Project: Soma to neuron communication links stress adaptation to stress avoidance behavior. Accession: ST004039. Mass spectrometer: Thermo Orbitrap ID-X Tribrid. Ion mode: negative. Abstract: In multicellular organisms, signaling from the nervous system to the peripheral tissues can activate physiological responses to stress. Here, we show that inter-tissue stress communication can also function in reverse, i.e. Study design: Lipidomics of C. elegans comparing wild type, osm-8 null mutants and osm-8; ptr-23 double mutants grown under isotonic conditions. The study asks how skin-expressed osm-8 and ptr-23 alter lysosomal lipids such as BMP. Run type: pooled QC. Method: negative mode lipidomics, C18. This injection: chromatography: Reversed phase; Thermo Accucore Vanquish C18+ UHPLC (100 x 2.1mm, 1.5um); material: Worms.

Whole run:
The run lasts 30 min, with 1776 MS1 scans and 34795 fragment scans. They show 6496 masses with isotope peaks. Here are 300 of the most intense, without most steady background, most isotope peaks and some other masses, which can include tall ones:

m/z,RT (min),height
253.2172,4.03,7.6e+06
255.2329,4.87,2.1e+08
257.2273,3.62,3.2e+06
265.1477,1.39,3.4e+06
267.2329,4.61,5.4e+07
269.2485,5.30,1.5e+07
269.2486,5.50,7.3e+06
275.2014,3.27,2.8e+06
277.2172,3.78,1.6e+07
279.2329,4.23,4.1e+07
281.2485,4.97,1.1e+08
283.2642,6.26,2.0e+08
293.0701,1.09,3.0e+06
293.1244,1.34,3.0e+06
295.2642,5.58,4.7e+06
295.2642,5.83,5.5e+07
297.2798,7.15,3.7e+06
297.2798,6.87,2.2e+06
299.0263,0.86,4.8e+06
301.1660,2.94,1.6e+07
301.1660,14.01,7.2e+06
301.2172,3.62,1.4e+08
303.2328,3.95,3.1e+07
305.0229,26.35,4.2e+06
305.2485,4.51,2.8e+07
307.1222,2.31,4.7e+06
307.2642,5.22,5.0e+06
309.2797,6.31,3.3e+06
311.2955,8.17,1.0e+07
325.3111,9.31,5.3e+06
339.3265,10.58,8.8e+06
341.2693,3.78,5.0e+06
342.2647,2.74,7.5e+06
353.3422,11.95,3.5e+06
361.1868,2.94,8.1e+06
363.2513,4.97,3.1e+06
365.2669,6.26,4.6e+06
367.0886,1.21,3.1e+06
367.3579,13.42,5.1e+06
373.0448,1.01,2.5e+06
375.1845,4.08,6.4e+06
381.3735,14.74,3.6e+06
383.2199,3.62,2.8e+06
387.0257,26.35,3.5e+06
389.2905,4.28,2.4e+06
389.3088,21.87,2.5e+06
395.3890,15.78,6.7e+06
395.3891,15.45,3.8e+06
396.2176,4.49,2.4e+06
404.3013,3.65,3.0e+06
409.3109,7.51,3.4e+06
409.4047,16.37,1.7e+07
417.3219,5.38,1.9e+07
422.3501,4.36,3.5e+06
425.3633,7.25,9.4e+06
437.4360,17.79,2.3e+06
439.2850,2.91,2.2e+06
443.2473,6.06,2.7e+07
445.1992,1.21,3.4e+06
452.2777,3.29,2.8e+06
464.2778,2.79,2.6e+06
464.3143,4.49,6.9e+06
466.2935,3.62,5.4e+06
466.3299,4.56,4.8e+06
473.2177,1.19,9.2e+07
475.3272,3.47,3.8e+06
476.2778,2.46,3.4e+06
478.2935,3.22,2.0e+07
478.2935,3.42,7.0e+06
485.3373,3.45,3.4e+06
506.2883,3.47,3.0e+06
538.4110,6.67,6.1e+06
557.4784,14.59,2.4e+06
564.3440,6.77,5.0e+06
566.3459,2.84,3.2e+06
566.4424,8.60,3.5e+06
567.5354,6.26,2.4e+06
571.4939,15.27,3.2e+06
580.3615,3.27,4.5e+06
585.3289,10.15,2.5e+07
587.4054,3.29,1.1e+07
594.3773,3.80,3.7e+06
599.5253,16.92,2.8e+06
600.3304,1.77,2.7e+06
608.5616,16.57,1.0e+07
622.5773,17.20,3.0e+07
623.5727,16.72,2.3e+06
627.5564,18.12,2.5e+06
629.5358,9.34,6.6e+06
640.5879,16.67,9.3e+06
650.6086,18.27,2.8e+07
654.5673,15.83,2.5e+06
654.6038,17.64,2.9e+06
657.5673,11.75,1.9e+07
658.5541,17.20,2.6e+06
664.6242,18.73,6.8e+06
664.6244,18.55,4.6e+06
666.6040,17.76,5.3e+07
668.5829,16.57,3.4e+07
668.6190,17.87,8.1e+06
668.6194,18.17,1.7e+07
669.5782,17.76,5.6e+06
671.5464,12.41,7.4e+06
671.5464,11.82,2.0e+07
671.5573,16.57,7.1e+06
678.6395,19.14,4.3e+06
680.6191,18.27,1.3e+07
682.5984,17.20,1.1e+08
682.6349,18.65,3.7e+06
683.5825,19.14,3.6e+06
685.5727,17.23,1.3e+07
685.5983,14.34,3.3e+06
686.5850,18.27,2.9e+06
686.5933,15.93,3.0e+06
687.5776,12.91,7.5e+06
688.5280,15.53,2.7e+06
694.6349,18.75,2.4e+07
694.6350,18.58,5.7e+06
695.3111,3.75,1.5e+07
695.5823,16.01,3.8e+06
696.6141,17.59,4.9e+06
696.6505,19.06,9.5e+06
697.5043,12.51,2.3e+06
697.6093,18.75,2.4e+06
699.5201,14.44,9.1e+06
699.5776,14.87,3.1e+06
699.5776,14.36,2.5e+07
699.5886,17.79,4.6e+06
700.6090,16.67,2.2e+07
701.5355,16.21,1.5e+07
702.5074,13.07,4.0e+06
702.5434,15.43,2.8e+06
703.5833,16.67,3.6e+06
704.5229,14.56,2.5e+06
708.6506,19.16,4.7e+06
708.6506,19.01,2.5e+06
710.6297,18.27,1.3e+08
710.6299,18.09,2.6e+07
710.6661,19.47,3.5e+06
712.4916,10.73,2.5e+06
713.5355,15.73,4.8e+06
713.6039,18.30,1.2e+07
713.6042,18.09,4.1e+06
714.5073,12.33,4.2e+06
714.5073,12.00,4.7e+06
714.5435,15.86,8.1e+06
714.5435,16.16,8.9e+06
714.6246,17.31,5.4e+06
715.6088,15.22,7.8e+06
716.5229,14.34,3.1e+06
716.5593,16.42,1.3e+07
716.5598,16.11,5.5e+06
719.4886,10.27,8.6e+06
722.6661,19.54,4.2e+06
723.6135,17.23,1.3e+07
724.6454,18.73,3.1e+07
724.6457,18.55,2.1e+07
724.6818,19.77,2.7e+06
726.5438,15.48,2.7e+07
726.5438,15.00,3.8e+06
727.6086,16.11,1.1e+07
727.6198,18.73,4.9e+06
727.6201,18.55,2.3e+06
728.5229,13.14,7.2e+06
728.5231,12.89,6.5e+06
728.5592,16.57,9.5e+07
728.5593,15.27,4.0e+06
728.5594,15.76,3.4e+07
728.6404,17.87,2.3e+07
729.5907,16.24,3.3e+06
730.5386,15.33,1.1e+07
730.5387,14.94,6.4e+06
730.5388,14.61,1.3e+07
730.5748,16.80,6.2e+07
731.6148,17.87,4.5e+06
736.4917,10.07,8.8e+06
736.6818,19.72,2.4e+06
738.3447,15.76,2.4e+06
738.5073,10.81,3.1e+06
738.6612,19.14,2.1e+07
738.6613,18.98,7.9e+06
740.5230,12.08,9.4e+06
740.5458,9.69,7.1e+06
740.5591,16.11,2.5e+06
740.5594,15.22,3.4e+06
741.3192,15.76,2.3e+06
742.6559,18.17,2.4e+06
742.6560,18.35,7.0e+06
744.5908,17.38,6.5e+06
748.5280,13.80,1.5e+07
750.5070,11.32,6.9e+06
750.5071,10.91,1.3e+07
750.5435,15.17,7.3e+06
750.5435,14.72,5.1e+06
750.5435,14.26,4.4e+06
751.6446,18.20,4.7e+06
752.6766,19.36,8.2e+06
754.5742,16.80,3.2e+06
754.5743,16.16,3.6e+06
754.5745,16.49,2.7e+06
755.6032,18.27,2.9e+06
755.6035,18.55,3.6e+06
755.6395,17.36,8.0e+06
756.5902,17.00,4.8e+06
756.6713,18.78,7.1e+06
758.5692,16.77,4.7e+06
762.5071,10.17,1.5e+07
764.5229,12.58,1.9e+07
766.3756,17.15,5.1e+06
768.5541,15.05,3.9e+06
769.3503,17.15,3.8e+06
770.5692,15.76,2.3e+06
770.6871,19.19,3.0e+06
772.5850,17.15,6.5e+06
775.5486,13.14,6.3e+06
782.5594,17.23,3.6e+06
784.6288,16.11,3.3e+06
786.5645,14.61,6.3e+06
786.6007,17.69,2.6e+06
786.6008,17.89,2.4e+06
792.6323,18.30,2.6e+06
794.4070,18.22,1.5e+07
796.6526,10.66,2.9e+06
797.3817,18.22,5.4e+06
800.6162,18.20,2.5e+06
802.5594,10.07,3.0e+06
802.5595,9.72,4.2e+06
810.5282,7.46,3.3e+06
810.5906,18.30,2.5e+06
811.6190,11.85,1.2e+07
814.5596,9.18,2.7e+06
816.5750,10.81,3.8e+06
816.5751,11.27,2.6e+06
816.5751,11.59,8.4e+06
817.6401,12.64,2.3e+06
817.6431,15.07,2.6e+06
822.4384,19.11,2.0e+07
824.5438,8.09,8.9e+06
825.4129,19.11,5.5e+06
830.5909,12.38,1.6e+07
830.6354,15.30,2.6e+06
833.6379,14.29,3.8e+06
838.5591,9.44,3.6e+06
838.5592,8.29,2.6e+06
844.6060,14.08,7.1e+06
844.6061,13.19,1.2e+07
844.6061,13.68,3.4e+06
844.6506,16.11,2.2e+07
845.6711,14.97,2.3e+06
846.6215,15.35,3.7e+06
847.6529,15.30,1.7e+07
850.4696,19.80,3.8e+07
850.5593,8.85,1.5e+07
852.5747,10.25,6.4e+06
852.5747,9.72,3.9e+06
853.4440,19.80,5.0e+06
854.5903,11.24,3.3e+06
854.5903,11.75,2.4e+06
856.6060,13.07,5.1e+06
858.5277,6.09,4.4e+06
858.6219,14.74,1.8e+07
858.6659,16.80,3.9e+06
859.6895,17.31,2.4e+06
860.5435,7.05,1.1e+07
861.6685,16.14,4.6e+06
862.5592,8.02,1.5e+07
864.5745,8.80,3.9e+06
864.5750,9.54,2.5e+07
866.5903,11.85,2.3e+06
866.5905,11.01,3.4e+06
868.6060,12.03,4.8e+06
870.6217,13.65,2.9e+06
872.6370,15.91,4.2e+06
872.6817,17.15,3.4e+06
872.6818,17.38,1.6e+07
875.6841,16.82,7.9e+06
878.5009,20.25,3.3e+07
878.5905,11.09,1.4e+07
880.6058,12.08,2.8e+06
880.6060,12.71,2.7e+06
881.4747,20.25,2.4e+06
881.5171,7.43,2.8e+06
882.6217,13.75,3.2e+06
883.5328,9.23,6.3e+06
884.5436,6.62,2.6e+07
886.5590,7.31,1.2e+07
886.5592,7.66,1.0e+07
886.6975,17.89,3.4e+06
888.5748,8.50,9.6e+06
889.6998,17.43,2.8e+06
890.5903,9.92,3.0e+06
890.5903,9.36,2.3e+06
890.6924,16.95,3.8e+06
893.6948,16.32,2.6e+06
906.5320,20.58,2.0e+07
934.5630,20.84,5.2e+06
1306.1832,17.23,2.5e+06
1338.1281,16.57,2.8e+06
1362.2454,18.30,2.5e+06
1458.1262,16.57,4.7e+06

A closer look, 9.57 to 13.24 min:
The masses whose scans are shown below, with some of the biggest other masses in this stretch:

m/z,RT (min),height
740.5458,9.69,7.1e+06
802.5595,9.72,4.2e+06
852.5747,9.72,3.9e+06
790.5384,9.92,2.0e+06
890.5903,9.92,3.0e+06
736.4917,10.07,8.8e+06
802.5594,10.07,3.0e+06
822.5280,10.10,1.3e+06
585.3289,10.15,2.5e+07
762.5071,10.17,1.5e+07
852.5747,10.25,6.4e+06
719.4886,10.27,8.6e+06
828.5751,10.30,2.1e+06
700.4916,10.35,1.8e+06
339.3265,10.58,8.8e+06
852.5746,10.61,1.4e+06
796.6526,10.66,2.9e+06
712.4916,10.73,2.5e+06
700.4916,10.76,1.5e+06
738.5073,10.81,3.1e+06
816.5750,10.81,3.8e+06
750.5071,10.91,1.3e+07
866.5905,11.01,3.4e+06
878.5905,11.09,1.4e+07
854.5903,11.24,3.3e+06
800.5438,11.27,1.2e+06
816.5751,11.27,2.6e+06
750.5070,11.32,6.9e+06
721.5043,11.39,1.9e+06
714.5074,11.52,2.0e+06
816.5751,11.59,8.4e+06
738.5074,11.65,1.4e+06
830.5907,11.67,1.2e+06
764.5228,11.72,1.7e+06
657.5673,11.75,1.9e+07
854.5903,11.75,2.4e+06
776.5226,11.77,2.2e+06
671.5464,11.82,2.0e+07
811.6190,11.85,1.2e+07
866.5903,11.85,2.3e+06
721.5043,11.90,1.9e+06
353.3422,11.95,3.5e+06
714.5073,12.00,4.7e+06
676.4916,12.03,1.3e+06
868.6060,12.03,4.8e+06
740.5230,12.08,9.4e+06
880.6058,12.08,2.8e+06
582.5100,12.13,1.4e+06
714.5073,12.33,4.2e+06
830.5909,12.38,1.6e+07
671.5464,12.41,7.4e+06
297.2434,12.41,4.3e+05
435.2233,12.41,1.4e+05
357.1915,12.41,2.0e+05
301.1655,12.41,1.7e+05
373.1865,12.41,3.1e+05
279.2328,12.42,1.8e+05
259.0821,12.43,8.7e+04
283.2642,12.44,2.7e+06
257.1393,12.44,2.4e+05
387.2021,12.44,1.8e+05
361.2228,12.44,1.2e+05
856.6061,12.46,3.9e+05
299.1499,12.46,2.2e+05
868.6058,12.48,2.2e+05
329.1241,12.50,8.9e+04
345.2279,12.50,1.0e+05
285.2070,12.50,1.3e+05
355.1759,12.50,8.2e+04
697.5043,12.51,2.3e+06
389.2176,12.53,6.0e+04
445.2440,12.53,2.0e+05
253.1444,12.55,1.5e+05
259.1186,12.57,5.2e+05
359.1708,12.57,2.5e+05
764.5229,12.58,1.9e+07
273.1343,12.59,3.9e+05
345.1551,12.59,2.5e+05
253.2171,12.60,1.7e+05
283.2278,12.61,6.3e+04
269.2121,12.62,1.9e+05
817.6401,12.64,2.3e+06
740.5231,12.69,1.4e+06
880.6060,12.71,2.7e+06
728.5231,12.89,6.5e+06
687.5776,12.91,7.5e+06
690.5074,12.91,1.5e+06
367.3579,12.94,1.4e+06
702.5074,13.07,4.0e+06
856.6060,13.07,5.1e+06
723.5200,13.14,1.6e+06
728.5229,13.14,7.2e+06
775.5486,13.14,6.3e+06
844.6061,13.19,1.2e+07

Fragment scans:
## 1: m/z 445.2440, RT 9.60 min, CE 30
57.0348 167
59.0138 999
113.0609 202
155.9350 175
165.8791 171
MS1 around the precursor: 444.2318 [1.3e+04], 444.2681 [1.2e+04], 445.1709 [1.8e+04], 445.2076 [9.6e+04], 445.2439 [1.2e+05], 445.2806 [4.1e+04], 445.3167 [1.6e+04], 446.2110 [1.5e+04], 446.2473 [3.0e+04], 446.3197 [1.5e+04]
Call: Best ion formula, uncertain: C22H37O9-. This scan alone may not settle the call. Confidence 0.83. The spectrum may be mixed.
Peak formulas, by exact mass:
  113.0609 C6H9O2-
  59.0138 C2H3O2-
  57.0348 C3H5O-

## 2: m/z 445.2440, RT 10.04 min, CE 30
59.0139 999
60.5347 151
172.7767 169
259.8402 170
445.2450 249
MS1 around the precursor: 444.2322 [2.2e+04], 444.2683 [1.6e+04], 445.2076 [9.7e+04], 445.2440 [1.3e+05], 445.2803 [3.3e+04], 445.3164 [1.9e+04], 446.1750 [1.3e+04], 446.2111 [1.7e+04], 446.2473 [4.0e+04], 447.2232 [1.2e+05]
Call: Best ion formula, uncertain: C22H37O9-. This scan alone may not settle the call. Confidence 0.89. The spectrum may be mixed.
Peak formulas, by exact mass:
  445.2450 C22H37O9- (precursor)
  59.0139 C2H3O2-

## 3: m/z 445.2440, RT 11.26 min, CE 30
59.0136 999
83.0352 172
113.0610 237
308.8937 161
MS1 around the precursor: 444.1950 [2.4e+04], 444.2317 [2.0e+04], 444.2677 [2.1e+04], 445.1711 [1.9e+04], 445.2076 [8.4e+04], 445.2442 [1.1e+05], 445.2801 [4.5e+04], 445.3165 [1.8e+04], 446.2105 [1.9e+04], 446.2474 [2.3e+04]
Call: Best ion formula, uncertain: C22H37O9-. Confidence 0.53. The spectrum may be mixed.
Peak formulas, by exact mass:
  113.0610 C6H9O2-
  59.0136 C2H3O2-

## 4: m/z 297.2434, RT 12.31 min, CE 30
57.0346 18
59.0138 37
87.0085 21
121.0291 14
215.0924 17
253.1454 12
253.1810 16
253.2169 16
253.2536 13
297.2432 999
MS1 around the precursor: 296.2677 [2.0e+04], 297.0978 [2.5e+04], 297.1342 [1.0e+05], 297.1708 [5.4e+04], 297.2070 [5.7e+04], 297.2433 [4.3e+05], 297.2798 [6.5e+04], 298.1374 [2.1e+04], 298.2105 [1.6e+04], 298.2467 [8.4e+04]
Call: C18H33O3-; most likely C18H34O3 as [M-H]-. No structure assigned. Confidence 0.80.
Peak formulas, by exact mass:
  297.2432 C18H33O3- (precursor)
  253.2536 C17H33O- (CO2 lost)
  253.2169 C16H29O2- (C2H4O lost)
  253.1810 C15H25O3- (C3H8 lost)
  87.0085 C3H3O3-
  59.0138 C2H3O2-
  57.0346 C3H5O-

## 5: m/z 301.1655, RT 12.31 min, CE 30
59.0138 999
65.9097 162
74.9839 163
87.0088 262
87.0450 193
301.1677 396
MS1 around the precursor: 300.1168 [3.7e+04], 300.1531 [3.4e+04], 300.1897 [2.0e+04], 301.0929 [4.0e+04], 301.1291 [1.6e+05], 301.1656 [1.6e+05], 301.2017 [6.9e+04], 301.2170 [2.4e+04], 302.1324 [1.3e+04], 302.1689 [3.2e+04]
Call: The ion is C15H25O6-. Confidence 0.98.
Peak formulas, by exact mass:
  301.1677 C15H25O6- (precursor)
  87.0450 C4H7O2-
  87.0088 C3H3O3-
  59.0138 C2H3O2-

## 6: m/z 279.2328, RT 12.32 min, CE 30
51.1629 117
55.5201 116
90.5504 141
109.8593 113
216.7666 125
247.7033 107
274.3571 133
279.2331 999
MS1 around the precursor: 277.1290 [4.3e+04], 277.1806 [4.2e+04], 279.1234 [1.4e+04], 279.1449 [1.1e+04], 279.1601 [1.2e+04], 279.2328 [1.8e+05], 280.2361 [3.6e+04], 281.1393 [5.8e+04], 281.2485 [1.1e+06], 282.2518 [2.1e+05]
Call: The ion is C18H31O2-. Another ion of the same compound would help confirm this.

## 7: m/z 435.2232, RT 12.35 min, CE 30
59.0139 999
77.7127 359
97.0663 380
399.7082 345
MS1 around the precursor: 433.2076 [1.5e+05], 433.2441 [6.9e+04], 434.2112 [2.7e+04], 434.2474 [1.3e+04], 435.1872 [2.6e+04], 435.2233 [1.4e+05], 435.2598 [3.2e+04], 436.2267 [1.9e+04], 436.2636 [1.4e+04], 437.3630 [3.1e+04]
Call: Best ion formula, uncertain: C20H35O10-. This scan alone may not settle the call. Confidence 0.83.
Peak formulas, by exact mass:
  97.0663 C6H9O-
  59.0139 C2H3O2-

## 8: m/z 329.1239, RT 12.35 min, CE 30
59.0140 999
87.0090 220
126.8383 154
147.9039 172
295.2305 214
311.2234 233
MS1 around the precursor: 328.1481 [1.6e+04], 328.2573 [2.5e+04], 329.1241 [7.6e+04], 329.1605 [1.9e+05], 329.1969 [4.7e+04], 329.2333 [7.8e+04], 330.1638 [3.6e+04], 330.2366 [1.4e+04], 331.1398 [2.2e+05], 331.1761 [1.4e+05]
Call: Best ion formula, uncertain: C15H21O8-. Confidence 0.69. The spectrum may be mixed.
Peak formulas, by exact mass:
  87.0090 C3H3O3-
  59.0140 C2H3O2-

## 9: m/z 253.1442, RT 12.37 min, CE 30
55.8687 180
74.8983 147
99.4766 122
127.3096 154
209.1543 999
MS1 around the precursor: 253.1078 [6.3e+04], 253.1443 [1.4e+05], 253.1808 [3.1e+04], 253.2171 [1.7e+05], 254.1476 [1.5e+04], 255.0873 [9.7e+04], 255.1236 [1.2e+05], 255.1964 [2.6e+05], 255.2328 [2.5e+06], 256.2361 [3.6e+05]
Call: C14H21O4-; most likely C14H22O4 as [M-H]-. No structure assigned. This scan alone may not settle the call. Confidence 0.73. The spectrum may be mixed.
Possible structures for C14H22O4 [M-H]- (probability):
  C=C1C(=O)OC(CCCCCCCC)C1C(=O)O 0.23
  4-methyl-2-octyl-5-oxo-2H-furan-3-carboxylic acid, CCCCCCCCC1OC(=O)C(C)=C1C(=O)O 0.03
  other 0.74
Peak formulas, by exact mass:
  209.1543 C13H21O2- (CO2 lost)

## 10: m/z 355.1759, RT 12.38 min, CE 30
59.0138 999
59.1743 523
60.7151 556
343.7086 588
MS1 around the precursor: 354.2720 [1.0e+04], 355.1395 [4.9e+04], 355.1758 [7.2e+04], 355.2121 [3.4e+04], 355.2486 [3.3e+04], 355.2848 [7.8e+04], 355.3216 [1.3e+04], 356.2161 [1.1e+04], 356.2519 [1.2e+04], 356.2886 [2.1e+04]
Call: The ion is C18H27O7-. Another ion of the same compound would help confirm this. The spectrum may be mixed.

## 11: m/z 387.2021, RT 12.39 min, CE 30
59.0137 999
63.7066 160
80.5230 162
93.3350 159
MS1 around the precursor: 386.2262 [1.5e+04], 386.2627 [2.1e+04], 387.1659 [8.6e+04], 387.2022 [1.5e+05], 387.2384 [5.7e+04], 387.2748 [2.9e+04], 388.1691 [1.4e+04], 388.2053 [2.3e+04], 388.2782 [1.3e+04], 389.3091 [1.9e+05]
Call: The ion is C19H31O8-. This scan alone may not settle the call. Confidence 0.93. The spectrum may be mixed.
Peak formulas, by exact mass:
  59.0137 C2H3O2-

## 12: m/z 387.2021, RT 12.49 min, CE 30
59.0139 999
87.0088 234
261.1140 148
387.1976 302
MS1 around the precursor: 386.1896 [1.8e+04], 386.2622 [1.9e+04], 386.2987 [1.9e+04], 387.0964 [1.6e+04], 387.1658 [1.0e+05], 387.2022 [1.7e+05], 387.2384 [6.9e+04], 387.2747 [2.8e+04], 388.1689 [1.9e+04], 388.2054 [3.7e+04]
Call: The ion is C19H31O8-. Confidence 0.91.
Peak formulas, by exact mass:
  87.0088 C3H3O3-
  59.0139 C2H3O2-

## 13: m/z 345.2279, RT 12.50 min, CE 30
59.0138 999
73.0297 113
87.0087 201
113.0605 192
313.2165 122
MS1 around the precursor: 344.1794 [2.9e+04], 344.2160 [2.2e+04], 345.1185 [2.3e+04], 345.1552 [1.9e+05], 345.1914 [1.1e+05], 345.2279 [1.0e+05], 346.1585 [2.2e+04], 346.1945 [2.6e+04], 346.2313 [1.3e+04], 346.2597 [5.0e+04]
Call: The ion is C18H33O6-. Confidence 0.99.
Peak formulas, by exact mass:
  113.0605 C6H9O2-
  87.0087 C3H3O3-
  73.0297 C3H5O2-
  59.0138 C2H3O2-

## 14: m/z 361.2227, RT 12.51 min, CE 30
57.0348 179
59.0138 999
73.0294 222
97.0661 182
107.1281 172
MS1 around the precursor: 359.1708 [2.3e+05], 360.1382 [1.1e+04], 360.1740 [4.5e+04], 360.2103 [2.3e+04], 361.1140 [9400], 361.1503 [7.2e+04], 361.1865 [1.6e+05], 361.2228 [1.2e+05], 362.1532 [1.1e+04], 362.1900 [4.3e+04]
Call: The ion is C18H33O7-. Confidence 0.98.
Peak formulas, by exact mass:
  97.0661 C6H9O-
  73.0294 C3H5O2-
  59.0138 C2H3O2-
  57.0348 C3H5O-

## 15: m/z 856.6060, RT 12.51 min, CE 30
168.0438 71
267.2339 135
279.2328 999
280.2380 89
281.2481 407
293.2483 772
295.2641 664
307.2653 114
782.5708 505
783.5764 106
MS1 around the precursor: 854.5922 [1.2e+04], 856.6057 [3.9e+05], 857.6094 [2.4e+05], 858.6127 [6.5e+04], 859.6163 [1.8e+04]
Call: phosphatidylcholine; PC 37:3; C45H84NO8P; [M+CH3COO]-.
Peak formulas, by exact mass:
  782.5708 C44H81NO8P- (C3H6O2 lost)
  295.2641 C19H35O2-
  293.2483 C19H33O2-
  281.2481 C18H33O2-
  279.2328 C18H31O2-
  267.2339 C17H31O2-
  168.0438 C4H11NO4P-

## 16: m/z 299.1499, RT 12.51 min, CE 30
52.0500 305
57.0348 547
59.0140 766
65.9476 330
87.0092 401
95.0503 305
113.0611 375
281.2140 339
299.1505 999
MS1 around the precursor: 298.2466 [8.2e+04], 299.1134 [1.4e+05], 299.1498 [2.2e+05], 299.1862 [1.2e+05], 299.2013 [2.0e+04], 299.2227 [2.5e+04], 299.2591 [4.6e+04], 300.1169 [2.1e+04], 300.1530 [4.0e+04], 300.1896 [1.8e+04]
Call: The ion is C15H23O6-. Confidence 0.98.
Peak formulas, by exact mass:
  299.1505 C15H23O6- (precursor)
  113.0611 C6H9O2-
  95.0503 C6H7O-
  87.0092 C3H3O3-
  59.0140 C2H3O2-
  57.0348 C3H5O-

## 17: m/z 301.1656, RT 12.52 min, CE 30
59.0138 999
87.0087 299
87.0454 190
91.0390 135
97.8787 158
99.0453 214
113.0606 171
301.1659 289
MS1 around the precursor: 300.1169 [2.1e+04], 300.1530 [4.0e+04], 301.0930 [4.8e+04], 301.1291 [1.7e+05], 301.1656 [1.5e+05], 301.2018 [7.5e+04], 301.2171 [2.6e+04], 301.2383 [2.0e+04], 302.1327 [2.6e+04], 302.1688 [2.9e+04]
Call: The ion is C15H25O6-. Confidence 0.99.
Peak formulas, by exact mass:
  301.1659 C15H25O6- (precursor)
  113.0606 C6H9O2-
  99.0453 C5H7O2-
  87.0454 C4H7O2-
  87.0087 C3H3O3-
  59.0138 C2H3O2-

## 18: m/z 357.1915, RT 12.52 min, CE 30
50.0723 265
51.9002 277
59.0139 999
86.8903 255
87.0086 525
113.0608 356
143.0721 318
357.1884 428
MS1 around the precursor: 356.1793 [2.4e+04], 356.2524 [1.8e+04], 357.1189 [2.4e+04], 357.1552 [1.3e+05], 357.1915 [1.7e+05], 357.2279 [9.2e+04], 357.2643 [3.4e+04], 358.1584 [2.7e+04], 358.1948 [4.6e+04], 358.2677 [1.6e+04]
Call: The ion is C18H29O7-. Confidence 0.99.
Peak formulas, by exact mass:
  357.1884 C18H29O7- (precursor)
  143.0721 C7H11O3-
  113.0608 C6H9O2-
  87.0086 C3H3O3-
  59.0139 C2H3O2-

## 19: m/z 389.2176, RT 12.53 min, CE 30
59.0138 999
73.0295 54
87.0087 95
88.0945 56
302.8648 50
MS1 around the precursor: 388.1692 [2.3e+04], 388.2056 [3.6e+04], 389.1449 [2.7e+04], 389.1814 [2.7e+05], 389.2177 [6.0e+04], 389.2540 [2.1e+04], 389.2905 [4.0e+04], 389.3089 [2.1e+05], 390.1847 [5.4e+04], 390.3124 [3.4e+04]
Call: The ion is C19H33O8-. Confidence 0.99.
Peak formulas, by exact mass:
  87.0087 C3H3O3-
  73.0295 C3H5O2-
  59.0138 C2H3O2-

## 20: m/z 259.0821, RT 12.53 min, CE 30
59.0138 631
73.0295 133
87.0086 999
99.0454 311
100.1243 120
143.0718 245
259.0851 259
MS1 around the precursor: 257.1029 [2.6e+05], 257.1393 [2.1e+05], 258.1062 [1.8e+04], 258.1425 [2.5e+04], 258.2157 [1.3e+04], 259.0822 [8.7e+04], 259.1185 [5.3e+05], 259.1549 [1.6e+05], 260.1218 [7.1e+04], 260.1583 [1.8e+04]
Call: The ion is C11H15O7-. Confidence 0.99.
Peak formulas, by exact mass:
  259.0851 C11H15O7- (precursor)
  143.0718 C7H11O3-
  99.0454 C5H7O2-
  87.0086 C3H3O3-
  73.0295 C3H5O2-
  59.0138 C2H3O2-

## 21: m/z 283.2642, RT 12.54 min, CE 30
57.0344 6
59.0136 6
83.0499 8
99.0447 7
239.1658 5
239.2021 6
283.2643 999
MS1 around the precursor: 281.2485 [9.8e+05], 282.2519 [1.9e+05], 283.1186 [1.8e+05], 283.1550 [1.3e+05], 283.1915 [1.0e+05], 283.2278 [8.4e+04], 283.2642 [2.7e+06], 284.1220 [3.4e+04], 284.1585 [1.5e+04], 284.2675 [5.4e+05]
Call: The ion is C18H35O2-. Confidence 1.00. Likely class: Fatty Acyls. Possibly formed in the source.
Peak formulas, by exact mass:
  283.2643 C18H35O2- (precursor)
  239.2021 C15H27O2- (C3H8 lost)
  99.0447 C5H7O2-
  83.0499 C5H7O-
  59.0136 C2H3O2-
  57.0344 C3H5O-

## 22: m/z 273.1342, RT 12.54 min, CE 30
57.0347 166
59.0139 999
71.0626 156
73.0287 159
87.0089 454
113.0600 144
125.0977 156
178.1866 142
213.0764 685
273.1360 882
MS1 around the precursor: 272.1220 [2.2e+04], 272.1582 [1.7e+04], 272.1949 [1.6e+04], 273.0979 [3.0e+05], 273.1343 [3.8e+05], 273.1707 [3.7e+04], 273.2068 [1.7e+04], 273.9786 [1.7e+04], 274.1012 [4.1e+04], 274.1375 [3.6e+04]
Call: The ion is C13H21O6-. Confidence 1.00.
Peak formulas, by exact mass:
  273.1360 C13H21O6- (precursor)
  213.0764 C10H13O5- (C3H8O lost)
  125.0977 C8H13O-
  113.0600 C6H9O2-
  87.0089 C3H3O3-
  73.0287 C3H5O2-
  59.0139 C2H3O2-
  57.0347 C3H5O-

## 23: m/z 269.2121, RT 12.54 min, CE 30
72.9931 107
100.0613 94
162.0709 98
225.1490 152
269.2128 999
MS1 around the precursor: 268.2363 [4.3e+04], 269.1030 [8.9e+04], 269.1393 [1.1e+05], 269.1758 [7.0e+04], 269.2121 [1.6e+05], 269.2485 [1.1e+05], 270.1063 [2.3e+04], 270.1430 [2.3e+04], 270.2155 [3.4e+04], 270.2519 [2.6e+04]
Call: Best ion formula, uncertain: C16H29O3-. Confidence 0.72. The spectrum may be mixed.
Peak formulas, by exact mass:
  269.2128 C16H29O3- (precursor)
  225.1490 C13H21O3- (C3H8 lost)
  72.9931 C2HO3-

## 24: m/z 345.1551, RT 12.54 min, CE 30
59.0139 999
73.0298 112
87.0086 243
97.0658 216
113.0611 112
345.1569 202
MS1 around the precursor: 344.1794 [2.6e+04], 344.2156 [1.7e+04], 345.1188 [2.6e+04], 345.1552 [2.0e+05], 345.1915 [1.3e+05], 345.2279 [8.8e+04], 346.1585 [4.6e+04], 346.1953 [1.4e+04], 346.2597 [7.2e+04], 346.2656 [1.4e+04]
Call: The ion is C16H25O8-. Confidence 0.98.
Peak formulas, by exact mass:
  345.1569 C16H25O8- (precursor)
  113.0611 C6H9O2-
  97.0658 C6H9O-
  87.0086 C3H3O3-
  73.0298 C3H5O2-
  59.0139 C2H3O2-

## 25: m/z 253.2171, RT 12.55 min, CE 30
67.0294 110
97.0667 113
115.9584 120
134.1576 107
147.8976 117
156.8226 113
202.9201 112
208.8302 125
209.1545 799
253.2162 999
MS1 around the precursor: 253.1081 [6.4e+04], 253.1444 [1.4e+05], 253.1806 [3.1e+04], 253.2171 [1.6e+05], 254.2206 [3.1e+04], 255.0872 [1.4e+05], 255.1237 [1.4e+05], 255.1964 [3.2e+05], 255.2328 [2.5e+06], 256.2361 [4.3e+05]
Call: The ion is C16H29O2-. Possibly formed in the source. Confidence 0.96.
Peak formulas, by exact mass:
  253.2162 C16H29O2- (precursor)
  209.1545 C13H21O2- (C3H8 lost)
  97.0667 C6H9O-

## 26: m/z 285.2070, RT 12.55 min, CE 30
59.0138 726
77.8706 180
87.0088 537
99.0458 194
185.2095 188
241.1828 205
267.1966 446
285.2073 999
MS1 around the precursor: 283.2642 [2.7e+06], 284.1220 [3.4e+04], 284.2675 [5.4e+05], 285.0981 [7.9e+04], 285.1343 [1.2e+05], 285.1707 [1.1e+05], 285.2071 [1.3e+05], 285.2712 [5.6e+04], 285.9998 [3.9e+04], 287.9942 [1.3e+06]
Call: The ion is C16H29O4-. Confidence 0.99.
Peak formulas, by exact mass:
  285.2073 C16H29O4- (precursor)
  267.1966 C16H27O3- (H2O lost)
  99.0458 C5H7O2-
  87.0088 C3H3O3-
  59.0138 C2H3O2-

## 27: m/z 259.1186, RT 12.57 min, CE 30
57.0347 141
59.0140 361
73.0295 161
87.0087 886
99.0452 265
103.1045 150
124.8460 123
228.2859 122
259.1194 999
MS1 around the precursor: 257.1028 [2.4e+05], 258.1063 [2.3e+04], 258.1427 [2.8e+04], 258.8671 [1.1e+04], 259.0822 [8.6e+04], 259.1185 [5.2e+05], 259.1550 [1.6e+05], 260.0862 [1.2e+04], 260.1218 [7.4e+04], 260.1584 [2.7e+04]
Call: The ion is C12H19O6-. Confidence 1.00.
Peak formulas, by exact mass:
  259.1194 C12H19O6- (precursor)
  99.0452 C5H7O2-
  87.0087 C3H3O3-
  73.0295 C3H5O2-
  59.0140 C2H3O2-
  57.0347 C3H5O-

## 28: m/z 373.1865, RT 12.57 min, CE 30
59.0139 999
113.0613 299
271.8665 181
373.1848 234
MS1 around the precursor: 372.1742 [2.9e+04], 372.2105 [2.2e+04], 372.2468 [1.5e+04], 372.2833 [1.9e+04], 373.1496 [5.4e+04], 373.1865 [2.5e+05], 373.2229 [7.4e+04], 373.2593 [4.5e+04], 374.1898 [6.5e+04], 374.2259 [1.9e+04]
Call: The ion is C18H29O8-. Confidence 0.93.
Peak formulas, by exact mass:
  373.1848 C18H29O8- (precursor)
  113.0613 C6H9O2-
  59.0139 C2H3O2-

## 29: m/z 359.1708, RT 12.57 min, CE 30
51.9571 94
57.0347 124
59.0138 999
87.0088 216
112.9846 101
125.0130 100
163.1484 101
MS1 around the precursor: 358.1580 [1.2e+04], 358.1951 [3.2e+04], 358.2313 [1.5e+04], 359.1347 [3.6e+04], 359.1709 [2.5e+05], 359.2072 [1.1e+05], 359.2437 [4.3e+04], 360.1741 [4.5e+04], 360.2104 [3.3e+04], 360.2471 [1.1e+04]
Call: The ion is C17H27O8-. Confidence 0.99.
Peak formulas, by exact mass:
  163.1484 C12H19-
  87.0088 C3H3O3-
  59.0138 C2H3O2-
  57.0347 C3H5O-

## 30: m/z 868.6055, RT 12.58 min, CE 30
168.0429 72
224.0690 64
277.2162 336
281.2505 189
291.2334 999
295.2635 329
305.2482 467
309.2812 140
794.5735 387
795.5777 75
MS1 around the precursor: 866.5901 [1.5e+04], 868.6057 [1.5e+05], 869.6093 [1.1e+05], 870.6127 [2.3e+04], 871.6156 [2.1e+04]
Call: [M+CH3COO]- of PC 38:4, C46H84NO8P (rule-based lipid annotation).
Peak formulas, by exact mass:
  305.2482 C20H33O2-
  295.2635 C19H35O2-
  291.2334 C19H31O2-
  224.0690 C7H15NO5P-
  168.0429 C4H11NO4P-

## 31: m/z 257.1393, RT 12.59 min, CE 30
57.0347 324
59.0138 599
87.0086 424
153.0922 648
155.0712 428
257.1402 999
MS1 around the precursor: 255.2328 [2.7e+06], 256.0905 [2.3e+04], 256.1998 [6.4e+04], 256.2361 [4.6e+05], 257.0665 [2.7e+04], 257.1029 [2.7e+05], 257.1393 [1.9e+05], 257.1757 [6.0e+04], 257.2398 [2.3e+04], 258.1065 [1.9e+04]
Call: The ion is C13H21O5-. Confidence 0.98.
Peak formulas, by exact mass:
  257.1402 C13H21O5- (precursor)
  155.0712 C8H11O3-
  153.0922 C9H13O2-
  87.0086 C3H3O3-
  59.0138 C2H3O2-
  57.0347 C3H5O-

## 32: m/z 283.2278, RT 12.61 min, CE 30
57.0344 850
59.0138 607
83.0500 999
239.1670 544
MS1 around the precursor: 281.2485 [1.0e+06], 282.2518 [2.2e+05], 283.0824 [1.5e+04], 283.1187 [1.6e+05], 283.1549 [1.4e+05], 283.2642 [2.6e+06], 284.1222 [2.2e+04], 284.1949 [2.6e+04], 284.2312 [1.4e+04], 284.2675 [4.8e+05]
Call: The ion is C17H31O3-. Confidence 0.97.
Possible structures for C17H32O3 [M-H]- (probability):
  6-oxoheptadecanoic acid, CCCCCCCCCCCC(=O)CCCCC(=O)O 0.10
  other 0.90
Peak formulas, by exact mass:
  83.0500 C5H7O-
  59.0138 C2H3O2-
  57.0344 C3H5O-

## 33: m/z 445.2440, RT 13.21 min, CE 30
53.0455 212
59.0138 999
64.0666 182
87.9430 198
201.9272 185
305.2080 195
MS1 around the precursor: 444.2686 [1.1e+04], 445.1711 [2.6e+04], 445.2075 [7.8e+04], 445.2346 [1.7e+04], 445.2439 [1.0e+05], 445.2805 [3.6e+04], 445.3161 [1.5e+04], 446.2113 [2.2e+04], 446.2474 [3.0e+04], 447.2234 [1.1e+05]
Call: Best ion formula, uncertain: C22H37O9-. This scan alone may not settle the call. Confidence 0.89. The spectrum may be mixed.
Peak formulas, by exact mass:
  59.0138 C2H3O2-

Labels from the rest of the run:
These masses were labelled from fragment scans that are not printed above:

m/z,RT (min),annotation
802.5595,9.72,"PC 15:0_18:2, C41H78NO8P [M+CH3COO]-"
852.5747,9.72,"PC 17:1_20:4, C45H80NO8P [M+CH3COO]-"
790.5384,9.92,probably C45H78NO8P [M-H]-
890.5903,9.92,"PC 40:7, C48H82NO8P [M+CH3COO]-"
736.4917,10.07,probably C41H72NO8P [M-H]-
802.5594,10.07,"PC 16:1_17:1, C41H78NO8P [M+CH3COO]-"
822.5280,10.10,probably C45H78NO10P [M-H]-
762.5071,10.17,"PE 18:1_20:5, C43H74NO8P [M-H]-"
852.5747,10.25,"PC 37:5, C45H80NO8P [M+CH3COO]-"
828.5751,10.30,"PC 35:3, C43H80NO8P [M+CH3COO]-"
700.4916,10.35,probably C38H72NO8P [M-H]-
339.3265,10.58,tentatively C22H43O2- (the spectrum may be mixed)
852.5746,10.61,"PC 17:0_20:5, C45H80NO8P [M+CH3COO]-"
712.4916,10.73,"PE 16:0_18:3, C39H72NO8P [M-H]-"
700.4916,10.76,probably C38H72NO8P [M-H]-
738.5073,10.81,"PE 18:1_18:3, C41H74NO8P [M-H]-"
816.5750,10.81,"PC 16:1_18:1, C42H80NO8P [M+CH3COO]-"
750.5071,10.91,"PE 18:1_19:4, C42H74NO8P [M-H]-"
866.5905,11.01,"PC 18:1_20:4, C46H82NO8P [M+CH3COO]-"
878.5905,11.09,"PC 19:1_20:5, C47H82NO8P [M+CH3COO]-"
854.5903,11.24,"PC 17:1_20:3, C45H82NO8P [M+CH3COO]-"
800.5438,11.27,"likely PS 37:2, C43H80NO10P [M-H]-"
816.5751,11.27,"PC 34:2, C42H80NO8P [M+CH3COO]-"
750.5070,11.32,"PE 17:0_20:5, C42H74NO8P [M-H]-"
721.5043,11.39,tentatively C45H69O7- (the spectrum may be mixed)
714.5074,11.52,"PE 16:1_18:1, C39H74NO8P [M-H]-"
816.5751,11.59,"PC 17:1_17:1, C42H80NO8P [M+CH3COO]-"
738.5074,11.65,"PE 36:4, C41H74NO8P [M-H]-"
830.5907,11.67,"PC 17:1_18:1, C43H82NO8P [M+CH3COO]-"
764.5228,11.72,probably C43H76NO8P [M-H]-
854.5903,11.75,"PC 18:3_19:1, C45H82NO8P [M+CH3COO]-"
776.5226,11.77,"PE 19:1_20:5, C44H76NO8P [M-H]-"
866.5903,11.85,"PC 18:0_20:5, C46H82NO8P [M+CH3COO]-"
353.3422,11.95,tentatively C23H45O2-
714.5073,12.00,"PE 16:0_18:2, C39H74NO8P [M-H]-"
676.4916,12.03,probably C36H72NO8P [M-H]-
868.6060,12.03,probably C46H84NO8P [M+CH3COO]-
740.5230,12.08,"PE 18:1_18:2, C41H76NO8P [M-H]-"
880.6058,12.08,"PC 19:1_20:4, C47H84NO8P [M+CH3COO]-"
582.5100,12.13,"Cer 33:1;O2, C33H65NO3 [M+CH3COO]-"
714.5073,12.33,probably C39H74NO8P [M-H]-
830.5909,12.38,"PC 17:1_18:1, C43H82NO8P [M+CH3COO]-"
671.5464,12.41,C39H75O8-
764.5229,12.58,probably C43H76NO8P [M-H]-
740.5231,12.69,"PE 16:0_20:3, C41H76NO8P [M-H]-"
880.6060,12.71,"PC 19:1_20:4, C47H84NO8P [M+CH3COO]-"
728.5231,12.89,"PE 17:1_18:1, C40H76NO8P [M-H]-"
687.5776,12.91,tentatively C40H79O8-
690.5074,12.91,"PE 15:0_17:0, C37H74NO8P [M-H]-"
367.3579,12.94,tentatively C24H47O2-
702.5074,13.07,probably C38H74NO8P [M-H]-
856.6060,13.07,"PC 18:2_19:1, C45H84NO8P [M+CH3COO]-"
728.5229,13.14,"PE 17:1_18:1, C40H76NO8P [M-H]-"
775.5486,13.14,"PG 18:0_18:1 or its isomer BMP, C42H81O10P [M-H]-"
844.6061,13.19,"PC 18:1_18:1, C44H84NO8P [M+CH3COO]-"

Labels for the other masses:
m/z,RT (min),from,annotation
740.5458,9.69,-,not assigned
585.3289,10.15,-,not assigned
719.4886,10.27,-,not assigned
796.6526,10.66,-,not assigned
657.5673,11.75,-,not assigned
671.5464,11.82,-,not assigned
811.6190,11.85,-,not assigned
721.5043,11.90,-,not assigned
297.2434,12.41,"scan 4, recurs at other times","probably C18H34O3 [M-H]- (perhaps background, or a peak's tail)"
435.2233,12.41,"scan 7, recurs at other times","tentatively C20H35O10- (perhaps background, or a peak's tail)"
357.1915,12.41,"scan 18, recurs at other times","C18H29O7- (perhaps background, or a peak's tail)"
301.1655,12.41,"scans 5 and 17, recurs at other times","C15H25O6- (perhaps background, or a peak's tail)"
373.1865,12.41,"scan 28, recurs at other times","C18H29O8- (perhaps background, or a peak's tail)"
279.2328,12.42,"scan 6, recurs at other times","probably C18H31O2- (perhaps background, or a peak's tail)"
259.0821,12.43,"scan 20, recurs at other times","C11H15O7- (perhaps background, or a peak's tail)"
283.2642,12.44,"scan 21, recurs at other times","C18H35O2- (perhaps background, or a peak's tail)"
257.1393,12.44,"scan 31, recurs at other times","C13H21O5- (perhaps background, or a peak's tail)"
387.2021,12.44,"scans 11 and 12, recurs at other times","probably C19H31O8- (the spectrum may be mixed) (perhaps background, or a peak's tail)"
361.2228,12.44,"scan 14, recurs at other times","C18H33O7- (perhaps background, or a peak's tail)"
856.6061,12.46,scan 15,"PC 37:3, C45H84NO8P [M+CH3COO]-"
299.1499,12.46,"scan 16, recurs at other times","C15H23O6- (perhaps background, or a peak's tail)"
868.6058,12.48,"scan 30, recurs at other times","PC 38:4, C46H84NO8P [M+CH3COO]- (perhaps background, or a peak's tail)"
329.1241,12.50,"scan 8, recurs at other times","tentatively C15H21O8- (the spectrum may be mixed) (perhaps background, or a peak's tail)"
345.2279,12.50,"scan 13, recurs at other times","C18H33O6- (perhaps background, or a peak's tail)"
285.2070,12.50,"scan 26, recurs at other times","C16H29O4- (perhaps background, or a peak's tail)"
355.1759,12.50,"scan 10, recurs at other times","probably C18H27O7- (the spectrum may be mixed) (perhaps background, or a peak's tail)"
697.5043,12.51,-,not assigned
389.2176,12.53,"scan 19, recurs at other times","C19H33O8- (perhaps background, or a peak's tail)"
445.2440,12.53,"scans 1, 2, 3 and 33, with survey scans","probably an isotope peak of 443.2472, and not the ion that its scan alone suggests"
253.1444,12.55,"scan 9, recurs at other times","probably C14H22O4 [M-H]- (the spectrum may be mixed) (perhaps background, or a peak's tail)"
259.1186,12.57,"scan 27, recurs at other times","C12H19O6- (perhaps background, or a peak's tail)"
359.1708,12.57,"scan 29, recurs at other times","C17H27O8- (perhaps background, or a peak's tail)"
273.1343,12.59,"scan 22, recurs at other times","C13H21O6- (perhaps background, or a peak's tail)"
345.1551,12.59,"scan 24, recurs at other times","C16H25O8- (perhaps background, or a peak's tail)"
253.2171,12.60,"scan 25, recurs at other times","C16H29O2- (perhaps background, or a peak's tail)"
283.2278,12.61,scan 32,C17H31O3-
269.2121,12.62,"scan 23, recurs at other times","tentatively C16H29O3- (the spectrum may be mixed) (perhaps background, or a peak's tail)"
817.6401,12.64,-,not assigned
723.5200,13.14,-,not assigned